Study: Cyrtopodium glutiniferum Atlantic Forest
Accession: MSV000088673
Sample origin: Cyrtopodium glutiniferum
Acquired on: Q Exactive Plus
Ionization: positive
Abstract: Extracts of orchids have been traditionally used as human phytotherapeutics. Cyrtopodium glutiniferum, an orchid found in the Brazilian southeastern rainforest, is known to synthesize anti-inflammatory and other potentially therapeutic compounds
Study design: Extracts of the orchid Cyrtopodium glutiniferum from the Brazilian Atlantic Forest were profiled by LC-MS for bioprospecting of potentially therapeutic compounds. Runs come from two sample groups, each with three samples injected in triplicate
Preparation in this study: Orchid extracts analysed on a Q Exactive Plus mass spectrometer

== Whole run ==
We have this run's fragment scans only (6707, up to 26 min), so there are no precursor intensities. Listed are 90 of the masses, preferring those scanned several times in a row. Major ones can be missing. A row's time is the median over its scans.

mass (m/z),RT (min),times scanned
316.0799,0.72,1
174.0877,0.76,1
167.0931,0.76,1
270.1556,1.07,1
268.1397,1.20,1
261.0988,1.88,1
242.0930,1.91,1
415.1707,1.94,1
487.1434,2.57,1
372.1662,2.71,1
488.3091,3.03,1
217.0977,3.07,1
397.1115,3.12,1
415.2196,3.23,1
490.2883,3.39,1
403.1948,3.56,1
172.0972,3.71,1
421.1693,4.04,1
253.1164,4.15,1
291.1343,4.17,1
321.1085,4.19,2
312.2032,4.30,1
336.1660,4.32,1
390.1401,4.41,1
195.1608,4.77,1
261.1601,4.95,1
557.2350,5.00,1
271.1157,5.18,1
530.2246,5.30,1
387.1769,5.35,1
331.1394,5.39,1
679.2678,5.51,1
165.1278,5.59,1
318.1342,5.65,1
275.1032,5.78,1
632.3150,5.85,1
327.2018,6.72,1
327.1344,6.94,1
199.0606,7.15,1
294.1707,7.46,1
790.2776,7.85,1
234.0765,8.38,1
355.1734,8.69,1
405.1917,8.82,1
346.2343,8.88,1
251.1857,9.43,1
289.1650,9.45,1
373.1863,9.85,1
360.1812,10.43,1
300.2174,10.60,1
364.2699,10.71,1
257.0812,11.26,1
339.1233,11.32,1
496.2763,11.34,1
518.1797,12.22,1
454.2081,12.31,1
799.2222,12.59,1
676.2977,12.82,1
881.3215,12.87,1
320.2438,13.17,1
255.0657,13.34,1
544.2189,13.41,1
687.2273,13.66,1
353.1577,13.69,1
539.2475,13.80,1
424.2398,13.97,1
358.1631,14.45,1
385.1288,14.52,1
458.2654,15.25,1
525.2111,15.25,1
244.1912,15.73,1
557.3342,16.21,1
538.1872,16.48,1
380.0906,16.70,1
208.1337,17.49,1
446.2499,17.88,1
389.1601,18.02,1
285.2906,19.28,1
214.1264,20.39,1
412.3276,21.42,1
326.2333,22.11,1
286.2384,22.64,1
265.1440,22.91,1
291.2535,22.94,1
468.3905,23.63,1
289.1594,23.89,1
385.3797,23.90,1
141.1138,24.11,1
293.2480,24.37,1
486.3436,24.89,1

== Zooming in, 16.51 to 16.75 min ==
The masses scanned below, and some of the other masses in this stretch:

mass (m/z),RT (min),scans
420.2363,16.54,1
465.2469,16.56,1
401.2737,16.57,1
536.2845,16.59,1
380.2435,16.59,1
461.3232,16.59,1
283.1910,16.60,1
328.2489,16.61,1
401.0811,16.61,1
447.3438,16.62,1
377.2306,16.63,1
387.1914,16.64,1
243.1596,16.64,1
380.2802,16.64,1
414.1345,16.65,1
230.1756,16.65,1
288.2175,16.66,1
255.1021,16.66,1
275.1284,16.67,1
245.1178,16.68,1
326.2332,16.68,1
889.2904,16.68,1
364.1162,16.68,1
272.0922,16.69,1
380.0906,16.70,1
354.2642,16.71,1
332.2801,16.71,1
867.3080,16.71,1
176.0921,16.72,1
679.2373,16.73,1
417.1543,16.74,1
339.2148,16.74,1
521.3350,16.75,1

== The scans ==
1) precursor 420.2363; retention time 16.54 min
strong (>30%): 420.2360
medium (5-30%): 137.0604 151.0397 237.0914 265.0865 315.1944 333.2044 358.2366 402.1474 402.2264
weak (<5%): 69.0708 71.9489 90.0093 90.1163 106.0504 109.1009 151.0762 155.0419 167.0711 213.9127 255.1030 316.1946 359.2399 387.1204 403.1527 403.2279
C21H35NNaO6+; most likely C21H35NO6 as [M+Na]+. No structure assigned. Estimated probability 0.92.
Fragment ions:
- 69.0708 C5H9+
- 106.0504 C3H8NO3+
- 109.1009 C8H13+
- 137.0604 C8H9O2+
- 151.0397 C8H7O3+
- 151.0762 C9H11O2+
- 167.0711 C9H11O3+
- 315.1944 C18H28NaO3+ (loss of C3H7NO3)
- 358.2366 C20H33NNaO3+ (loss of CH2O3)
- 402.2264 C21H33NNaO5+ (loss of H2O)
- 420.2360 C21H35NNaO6+ precursor

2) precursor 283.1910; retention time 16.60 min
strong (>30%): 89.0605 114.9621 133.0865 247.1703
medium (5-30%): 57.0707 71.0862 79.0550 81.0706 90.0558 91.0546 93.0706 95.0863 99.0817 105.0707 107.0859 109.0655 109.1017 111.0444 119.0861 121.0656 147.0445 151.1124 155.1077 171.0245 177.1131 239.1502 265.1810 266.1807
C16H27O4+; most likely C16H26O4 as [M+H]+. No structure assigned. Estimated probability 0.85.
Fragment ions:
- 57.0707 C4H9+
- 71.0862 C5H11+
- 79.0550 C6H7+
- 81.0706 C6H9+
- 91.0546 C7H7+ (loss of C9H20O4)
- 93.0706 C7H9+ (loss of C9H18O4)
- 95.0863 C7H11+ (loss of C9H16O4)
- 99.0817 C6H11O+ (loss of C10H16O3)
- 105.0707 C8H9+ (loss of C8H18O4)
- 107.0859 C8H11+ (loss of C8H16O4)
- 109.0655 C7H9O+ (loss of C9H18O3)
- 109.1017 C8H13+ (loss of C8H14O4)
- 111.0444 C6H7O2+ (loss of C10H20O2)
- 119.0861 C9H11+ (loss of C7H16O4)
- 121.0656 C8H9O+ (loss of C8H18O3)
- 147.0445 C9H7O2+
- 151.1124 C10H15O+ (loss of C6H12O3)
- 155.1077 C9H15O2+ (loss of C7H12O2)
- 247.1703 C16H23O2+ (loss of 2 H2O)
- 265.1810 C16H25O3+ (loss of H2O)

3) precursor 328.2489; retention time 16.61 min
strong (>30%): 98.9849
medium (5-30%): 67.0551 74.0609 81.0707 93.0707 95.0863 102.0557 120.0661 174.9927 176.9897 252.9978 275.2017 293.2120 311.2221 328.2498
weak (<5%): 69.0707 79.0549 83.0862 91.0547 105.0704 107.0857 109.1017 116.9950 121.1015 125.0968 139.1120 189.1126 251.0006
Ion formula probably C18H34NO4+. Some main peaks are unassigned, so the spectrum may be mixed.

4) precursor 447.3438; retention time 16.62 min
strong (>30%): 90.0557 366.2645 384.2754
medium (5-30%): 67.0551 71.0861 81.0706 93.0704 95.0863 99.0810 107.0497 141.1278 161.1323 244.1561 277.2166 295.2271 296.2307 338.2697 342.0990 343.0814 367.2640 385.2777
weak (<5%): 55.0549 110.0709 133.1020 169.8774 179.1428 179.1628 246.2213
By mass alone: 141.1278 C9H17O+, 107.0497 C7H7O+, 99.0810 C6H11O+, 95.0863 C7H11+, 93.0704 C7H9+, 90.0557 C3H8NO2+, 81.0706 C6H9+, 71.0861 C5H11+.

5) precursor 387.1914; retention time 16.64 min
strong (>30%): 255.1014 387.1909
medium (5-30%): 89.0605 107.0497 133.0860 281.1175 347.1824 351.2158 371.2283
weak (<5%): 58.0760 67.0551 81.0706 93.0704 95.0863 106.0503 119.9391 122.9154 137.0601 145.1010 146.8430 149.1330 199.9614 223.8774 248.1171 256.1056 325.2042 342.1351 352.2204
Mass differences fit HCl to 351.2158, C2H7N to 342.1351. By mass alone: 149.1330 C11H17+, 107.0497 C7H7O+, 106.0503 C3H8NO3+, 95.0863 C7H11+, 93.0704 C7H9+, 89.0605 C4H9O2+, 81.0706 C6H9+, 67.0551 C5H7+. Commonly read as 89.0605 (polyethylene glycol unit), though other structures fit.

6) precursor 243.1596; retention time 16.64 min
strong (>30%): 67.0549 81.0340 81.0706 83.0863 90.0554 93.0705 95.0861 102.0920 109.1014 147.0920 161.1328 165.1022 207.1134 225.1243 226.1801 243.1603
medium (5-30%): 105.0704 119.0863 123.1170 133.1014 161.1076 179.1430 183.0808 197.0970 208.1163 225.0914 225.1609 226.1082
Mass differences fit CH2O2 + H2O to 179.1430. By mass alone: 109.1014 C8H13+, 95.0861 C7H11+, 93.0705 C7H9+, 83.0863 C6H11+, 81.0706 C6H9+, 81.0340 C5H5O+, 67.0549 C5H7+.

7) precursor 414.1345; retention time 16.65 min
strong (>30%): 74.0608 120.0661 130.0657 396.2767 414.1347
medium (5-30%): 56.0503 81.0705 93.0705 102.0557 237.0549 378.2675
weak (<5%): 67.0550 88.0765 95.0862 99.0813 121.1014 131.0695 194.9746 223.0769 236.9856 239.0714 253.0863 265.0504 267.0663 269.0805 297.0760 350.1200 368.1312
Ion formula probably C25H20NO5+. Estimated probability 0.54.
Fragment ions:
- 56.0503 C3H6N+
- 67.0550 C5H7+
- 74.0608 C3H8NO+
- 81.0705 C6H9+
- 93.0705 C7H9+
- 95.0862 C7H11+
- 102.0557 C4H8NO2+
- 130.0657 C9H8N+
- 223.0769 C15H11O2+ (loss of C10H9NO3)
- 239.0714 C15H11O3+ (loss of C10H9NO2)
- 265.0504 C16H9O4+ (loss of C9H11NO)
- 267.0663 C16H11O4+ (loss of C9H9NO)
- 350.1200 C24H16NO2+ (loss of CH2O2 + H2O)
- 368.1312 C24H18NO3+ (loss of CH2O2)
- 414.1347 C25H20NO5+ precursor

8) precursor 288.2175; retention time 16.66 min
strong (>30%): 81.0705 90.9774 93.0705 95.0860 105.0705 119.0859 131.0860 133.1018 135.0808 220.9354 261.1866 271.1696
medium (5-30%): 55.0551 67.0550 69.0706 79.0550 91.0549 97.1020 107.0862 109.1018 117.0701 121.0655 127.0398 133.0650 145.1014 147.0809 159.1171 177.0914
C15H30NO4+; most likely C15H26O4 as [M+NH4]+. No structure assigned. Estimated probability 0.77.
Fragment ions:
- 55.0551 C4H7+
- 67.0550 C5H7+
- 69.0706 C5H9+
- 79.0550 C6H7+
- 81.0705 C6H9+
- 91.0549 C7H7+
- 93.0705 C7H9+
- 95.0860 C7H11+ (loss of C8H19NO4)
- 97.1020 C7H13+ (loss of C8H17NO4)
- 105.0705 C8H9+
- 107.0862 C8H11+
- 109.1018 C8H13+ (loss of C7H17NO4)
- 117.0701 C9H9+
- 119.0859 C9H11+
- 121.0655 C8H9O+
- 127.0398 C6H7O3+
- 131.0860 C10H11+
- 133.0650 C9H9O+
- 133.1018 C10H13+
- 135.0808 C9H11O+
- 145.1014 C11H13+
- 147.0809 C10H11O+
- 159.1171 C12H15+

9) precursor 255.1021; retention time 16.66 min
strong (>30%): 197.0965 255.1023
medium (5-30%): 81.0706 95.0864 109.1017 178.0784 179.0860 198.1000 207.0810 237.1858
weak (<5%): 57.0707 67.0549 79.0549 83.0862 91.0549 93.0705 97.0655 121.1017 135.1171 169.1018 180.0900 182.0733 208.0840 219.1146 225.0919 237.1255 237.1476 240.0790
C16H15O3+; most likely C16H14O3 as [M+H]+. No structure assigned. Estimated probability 0.80.
Fragment ions:
- 57.0707 C4H9+ (loss of C12H6O3)
- 67.0549 C5H7+ (loss of C11H8O3)
- 79.0549 C6H7+ (loss of C10H8O3)
- 81.0706 C6H9+ (loss of C10H6O3)
- 91.0549 C7H7+ (loss of C9H8O3)
- 93.0705 C7H9+ (loss of C9H6O3)
- 97.0655 C6H9O+ (loss of C10H6O2)
- 169.1018 C13H13+ (loss of C3H2O3)
- 178.0784 C14H10+•
- 179.0860 C14H11+ (loss of C2H4O3)
- 182.0733 C13H10O+•
- 197.0965 C14H13O+ (loss of C2H2O2)
- 207.0810 C15H11O+ (loss of CH4O2)
- 225.0919 C15H13O2+ (loss of CH2O)
- 255.1023 C16H15O3+ precursor

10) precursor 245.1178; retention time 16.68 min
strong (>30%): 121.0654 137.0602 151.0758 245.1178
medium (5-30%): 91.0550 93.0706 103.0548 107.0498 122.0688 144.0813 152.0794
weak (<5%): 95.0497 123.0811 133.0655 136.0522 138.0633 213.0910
Tentatively Batatasin IV, COc1cc(O)cc(CCc2ccccc2O)c1 or a related isomer (C15H16O3, [M+H]+). Estimated probability 0.65.
Fragment ions:
- 91.0550 C7H7+ (loss of C8H10O3)
- 93.0706 C7H9+ (loss of C8H8O3)
- 103.0548 C8H7+ (loss of C7H10O3)
- 107.0498 C7H7O+ (loss of C8H10O2)
- 121.0654 C8H9O+ (loss of C7H8O2)
- 123.0811 C8H11O+ (loss of C7H6O2)
- 137.0602 C8H9O2+ (loss of C7H8O)
- 151.0758 C9H11O2+ (loss of C6H6O)
- 245.1178 C15H17O3+ precursor
Chance of each structure for C15H16O3 [M+H]+:
- Batatasin IV, COc1cc(O)cc(CCc2ccccc2O)c1: 32%
- batatasin III, COc1cc(O)cc(CCc2cccc(O)c2)c1: 19%
- not listed: 49%

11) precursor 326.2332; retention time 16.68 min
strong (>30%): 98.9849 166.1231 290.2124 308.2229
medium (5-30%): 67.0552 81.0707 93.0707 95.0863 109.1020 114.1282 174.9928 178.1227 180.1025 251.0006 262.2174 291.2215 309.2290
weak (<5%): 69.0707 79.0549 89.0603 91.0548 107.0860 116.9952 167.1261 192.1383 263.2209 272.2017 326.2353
C18H32NO4+; most likely C18H31NO4 as [M+H]+. No structure assigned. Estimated probability 0.86.
Fragment ions:
- 67.0552 C5H7+
- 81.0707 C6H9+
- 93.0707 C7H9+
- 95.0863 C7H11+
- 107.0860 C8H11+
- 109.1020 C8H13+
- 114.1282 C7H16N+
- 166.1231 C10H16NO+ (loss of C8H16O3)
- 178.1227 C11H16NO+ (loss of C7H16O3)
- 180.1025 C10H14NO2+ (loss of C8H18O2)
- 262.2174 C17H28NO+ (loss of CH2O2 + H2O)
- 290.2124 C18H28NO2+ (loss of 2 H2O)
- 308.2229 C18H30NO3+ (loss of H2O)
- 326.2353 C18H32NO4+ precursor
Chance of each structure for C18H31NO4 [M+H]+:
- 8-[3-(7-carboxyheptyl)-1H-azirin-2-yl]octanoic acid, O=C(O)CCCCCCCC1=C(CCCCCCCC(=O)O)N1: 9%
- 10-Nitrolinoleic acid, CCCCCC=CCC(=CCCCCCCCC(=O)O)[N+](=O)[O-]: 4%
- not listed: 87%

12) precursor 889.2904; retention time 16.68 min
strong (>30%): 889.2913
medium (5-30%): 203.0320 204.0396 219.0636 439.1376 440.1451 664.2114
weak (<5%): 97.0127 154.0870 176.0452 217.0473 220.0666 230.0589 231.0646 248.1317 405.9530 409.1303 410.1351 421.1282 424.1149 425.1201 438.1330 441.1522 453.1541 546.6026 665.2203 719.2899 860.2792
C44H50NaO18+; most likely C44H50O18 as [M+Na]+. No structure assigned. Estimated probability 0.80.
Fragment ions:
- 176.0452 C8H9NaO3+•
- 203.0320 C9H8NaO4+
- 204.0396 C9H9NaO4+•
- 219.0636 C10H12NaO4+
- 231.0646 C11H12NaO4+
- 409.1303 C23H21O7+
- 410.1351 C21H23NaO7+•
- 421.1282 C22H22NaO7+
- 425.1201 C30H17O3+
- 438.1330 C24H22O8+•
- 439.1376 C22H24NaO8+
- 441.1522 C31H21O3+
- 453.1541 C23H26NaO8+
- 719.2899 C43H43O10+
- 889.2913 C44H50NaO18+ precursor
Chance of each structure for C44H50O18 [M+Na]+:
- COc1cc(C(=O)C(CO)Oc2c(OC)cc(C3OCC4C(c5cc(OC)c(OC(CO)C(=O)c6cc(OC)c(O)c(OC)c6)c(OC)c5)OCC34)cc2OC)cc(OC)c1O (in silico): 20%
- not listed: 80%

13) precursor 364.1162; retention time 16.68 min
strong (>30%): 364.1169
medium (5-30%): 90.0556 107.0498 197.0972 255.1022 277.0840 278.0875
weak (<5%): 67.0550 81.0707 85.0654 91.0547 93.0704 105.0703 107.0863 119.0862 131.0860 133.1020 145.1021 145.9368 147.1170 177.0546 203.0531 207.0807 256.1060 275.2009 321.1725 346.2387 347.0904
Candidate ion formulas, none certain: C17H22N3O2S2+ 0.29. Mass differences fit NH3 to 347.0904. By mass alone: 145.1021 C11H13+, 133.1020 C10H13+, 131.0860 C10H11+, 119.0862 C9H11+, 107.0863 C8H11+, 107.0498 C7H7O+, 105.0703 C8H9+, 93.0704 C7H9+, 91.0547 C7H7+, 90.0556 C3H8NO2+, 85.0654 C5H9O+, 81.0707 C6H9+, 67.0550 C5H7+.

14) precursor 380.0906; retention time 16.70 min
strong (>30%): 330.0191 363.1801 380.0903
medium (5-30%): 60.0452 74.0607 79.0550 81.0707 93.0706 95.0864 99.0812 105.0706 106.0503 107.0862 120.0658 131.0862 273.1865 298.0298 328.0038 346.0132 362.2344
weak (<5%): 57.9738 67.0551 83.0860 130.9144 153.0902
By mass alone: 131.0862 C10H11+, 120.0658 C4H10NO3+, 107.0862 C8H11+, 106.0503 C3H8NO3+, 105.0706 C8H9+, 99.0812 C6H11O+, 95.0864 C7H11+, 93.0706 C7H9+, 83.0860 C6H11+, 81.0707 C6H9+, 79.0550 C6H7+, 74.0607 C3H8NO+.

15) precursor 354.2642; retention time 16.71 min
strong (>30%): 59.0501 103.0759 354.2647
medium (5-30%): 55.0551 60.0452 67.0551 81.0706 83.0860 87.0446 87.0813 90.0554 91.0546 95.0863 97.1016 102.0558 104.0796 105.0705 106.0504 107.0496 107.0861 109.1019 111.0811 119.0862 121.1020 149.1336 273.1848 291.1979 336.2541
C20H36NO4+; most likely C20H35NO4 as [M+H]+. No structure assigned. Estimated probability 0.77.
Fragment ions:
- 55.0551 C4H7+
- 59.0501 C3H7O+
- 60.0452 C2H6NO+
- 67.0551 C5H7+
- 81.0706 C6H9+
- 83.0860 C6H11+
- 87.0446 C4H7O2+
- 87.0813 C5H11O+
- 90.0554 C3H8NO2+
- 91.0546 C7H7+
- 95.0863 C7H11+
- 97.1016 C7H13+
- 102.0558 C4H8NO2+
- 103.0759 C5H11O2+
- 105.0705 C8H9+
- 106.0504 C3H8NO3+
- 107.0496 C7H7O+
- 107.0861 C8H11+
- 109.1019 C8H13+
- 111.0811 C7H11O+
- 119.0862 C9H11+
- 121.1020 C9H13+
- 149.1336 C11H17+
- 291.1979 C18H27O3+
- 354.2647 C20H36NO4+ precursor

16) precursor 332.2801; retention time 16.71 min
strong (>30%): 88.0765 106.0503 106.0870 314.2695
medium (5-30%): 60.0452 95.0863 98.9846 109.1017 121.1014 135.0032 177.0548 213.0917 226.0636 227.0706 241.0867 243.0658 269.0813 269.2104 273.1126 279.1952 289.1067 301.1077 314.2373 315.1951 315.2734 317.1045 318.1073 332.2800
Ion formula C18H38NO4+; adduct and structure open. Estimated probability 0.94.
Fragment ions:
- 60.0452 C2H6NO+
- 88.0765 C4H10NO+
- 95.0863 C7H11+
- 106.0503 C3H8NO3+
- 106.0870 C4H12NO2+
- 109.1017 C8H13+
- 121.1014 C9H13+
- 332.2800 C18H38NO4+ precursor

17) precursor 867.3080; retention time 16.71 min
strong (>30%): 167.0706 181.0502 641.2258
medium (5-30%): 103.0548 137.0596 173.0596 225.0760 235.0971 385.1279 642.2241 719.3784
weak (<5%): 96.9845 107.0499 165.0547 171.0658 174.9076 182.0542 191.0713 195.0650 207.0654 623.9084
Comes out with scan 12, and the two masses fit one molecule, C44H50O18, as [M+Na]+ there and [M+H]+ here. The ion is then C44H51O18+.
Fragment ions:
- 103.0548 C8H7+
- 137.0596 C8H9O2+
- 165.0547 C9H9O3+
- 167.0706 C9H11O3+
- 181.0502 C9H9O4+
- 191.0713 C11H11O3+
- 235.0971 C13H15O4+
- 641.2258 C33H37O13+
Chance of each structure for C44H50O18 [M+H]+:
- COc1cc(C(=O)C(CO)Oc2c(OC)cc(C3OCC4C(c5cc(OC)c(OC(CO)C(=O)c6cc(OC)c(O)c(OC)c6)c(OC)c5)OCC34)cc2OC)cc(OC)c1O (in silico): 13%
- not listed: 87%

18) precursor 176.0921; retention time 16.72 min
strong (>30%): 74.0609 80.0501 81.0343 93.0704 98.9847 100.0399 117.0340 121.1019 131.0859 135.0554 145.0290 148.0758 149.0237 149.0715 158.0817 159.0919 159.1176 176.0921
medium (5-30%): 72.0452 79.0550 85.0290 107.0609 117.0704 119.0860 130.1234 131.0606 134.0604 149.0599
C7H14NO4+; most likely C7H13NO4 as [M+H]+. No structure assigned.

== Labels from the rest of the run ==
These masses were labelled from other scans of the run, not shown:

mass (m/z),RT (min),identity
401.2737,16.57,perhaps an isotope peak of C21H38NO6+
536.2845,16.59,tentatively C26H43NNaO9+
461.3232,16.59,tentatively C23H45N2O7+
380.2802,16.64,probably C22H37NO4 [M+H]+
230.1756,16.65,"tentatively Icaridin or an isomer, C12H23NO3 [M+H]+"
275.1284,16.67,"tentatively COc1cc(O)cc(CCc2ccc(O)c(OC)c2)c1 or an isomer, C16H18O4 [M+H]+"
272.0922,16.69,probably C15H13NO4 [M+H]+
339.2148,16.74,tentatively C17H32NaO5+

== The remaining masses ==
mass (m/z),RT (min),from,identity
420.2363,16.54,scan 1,probably C21H35NO6 [M+Na]+
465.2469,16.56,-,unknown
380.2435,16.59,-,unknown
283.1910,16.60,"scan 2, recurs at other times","probably C16H26O4 [M+H]+ (perhaps background, or a peak's tail)"
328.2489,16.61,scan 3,tentatively C18H34NO4+ (the spectrum may be mixed)
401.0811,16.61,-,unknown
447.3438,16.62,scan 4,unknown
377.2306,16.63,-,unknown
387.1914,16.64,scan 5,unknown
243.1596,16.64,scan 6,unknown
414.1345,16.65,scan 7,tentatively C25H20NO5+
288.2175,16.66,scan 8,probably C15H26O4 [M+NH4]+
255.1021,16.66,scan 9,probably C16H14O3 [M+H]+
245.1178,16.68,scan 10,"tentatively Batatasin IV or an isomer, C15H16O3 [M+H]+"
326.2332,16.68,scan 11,probably C18H31NO4 [M+H]+
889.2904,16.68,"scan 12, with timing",probably [M+Na]+ of the molecule that gives 867.3080 (C44H50O18)
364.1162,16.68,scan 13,unknown
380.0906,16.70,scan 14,unknown
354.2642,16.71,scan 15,probably C20H35NO4 [M+H]+
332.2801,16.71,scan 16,C18H38NO4+
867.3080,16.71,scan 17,probably C44H50O18 [M+H]+
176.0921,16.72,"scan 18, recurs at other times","probably C7H13NO4 [M+H]+ (perhaps background, or a peak's tail)"
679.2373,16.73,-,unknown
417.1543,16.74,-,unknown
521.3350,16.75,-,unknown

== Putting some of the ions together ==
- At 16.71 min, 2 masses probably come from one molecule, C44H50O18: 867.3080 [M+H]+ and 889.2904 [M+Na]+.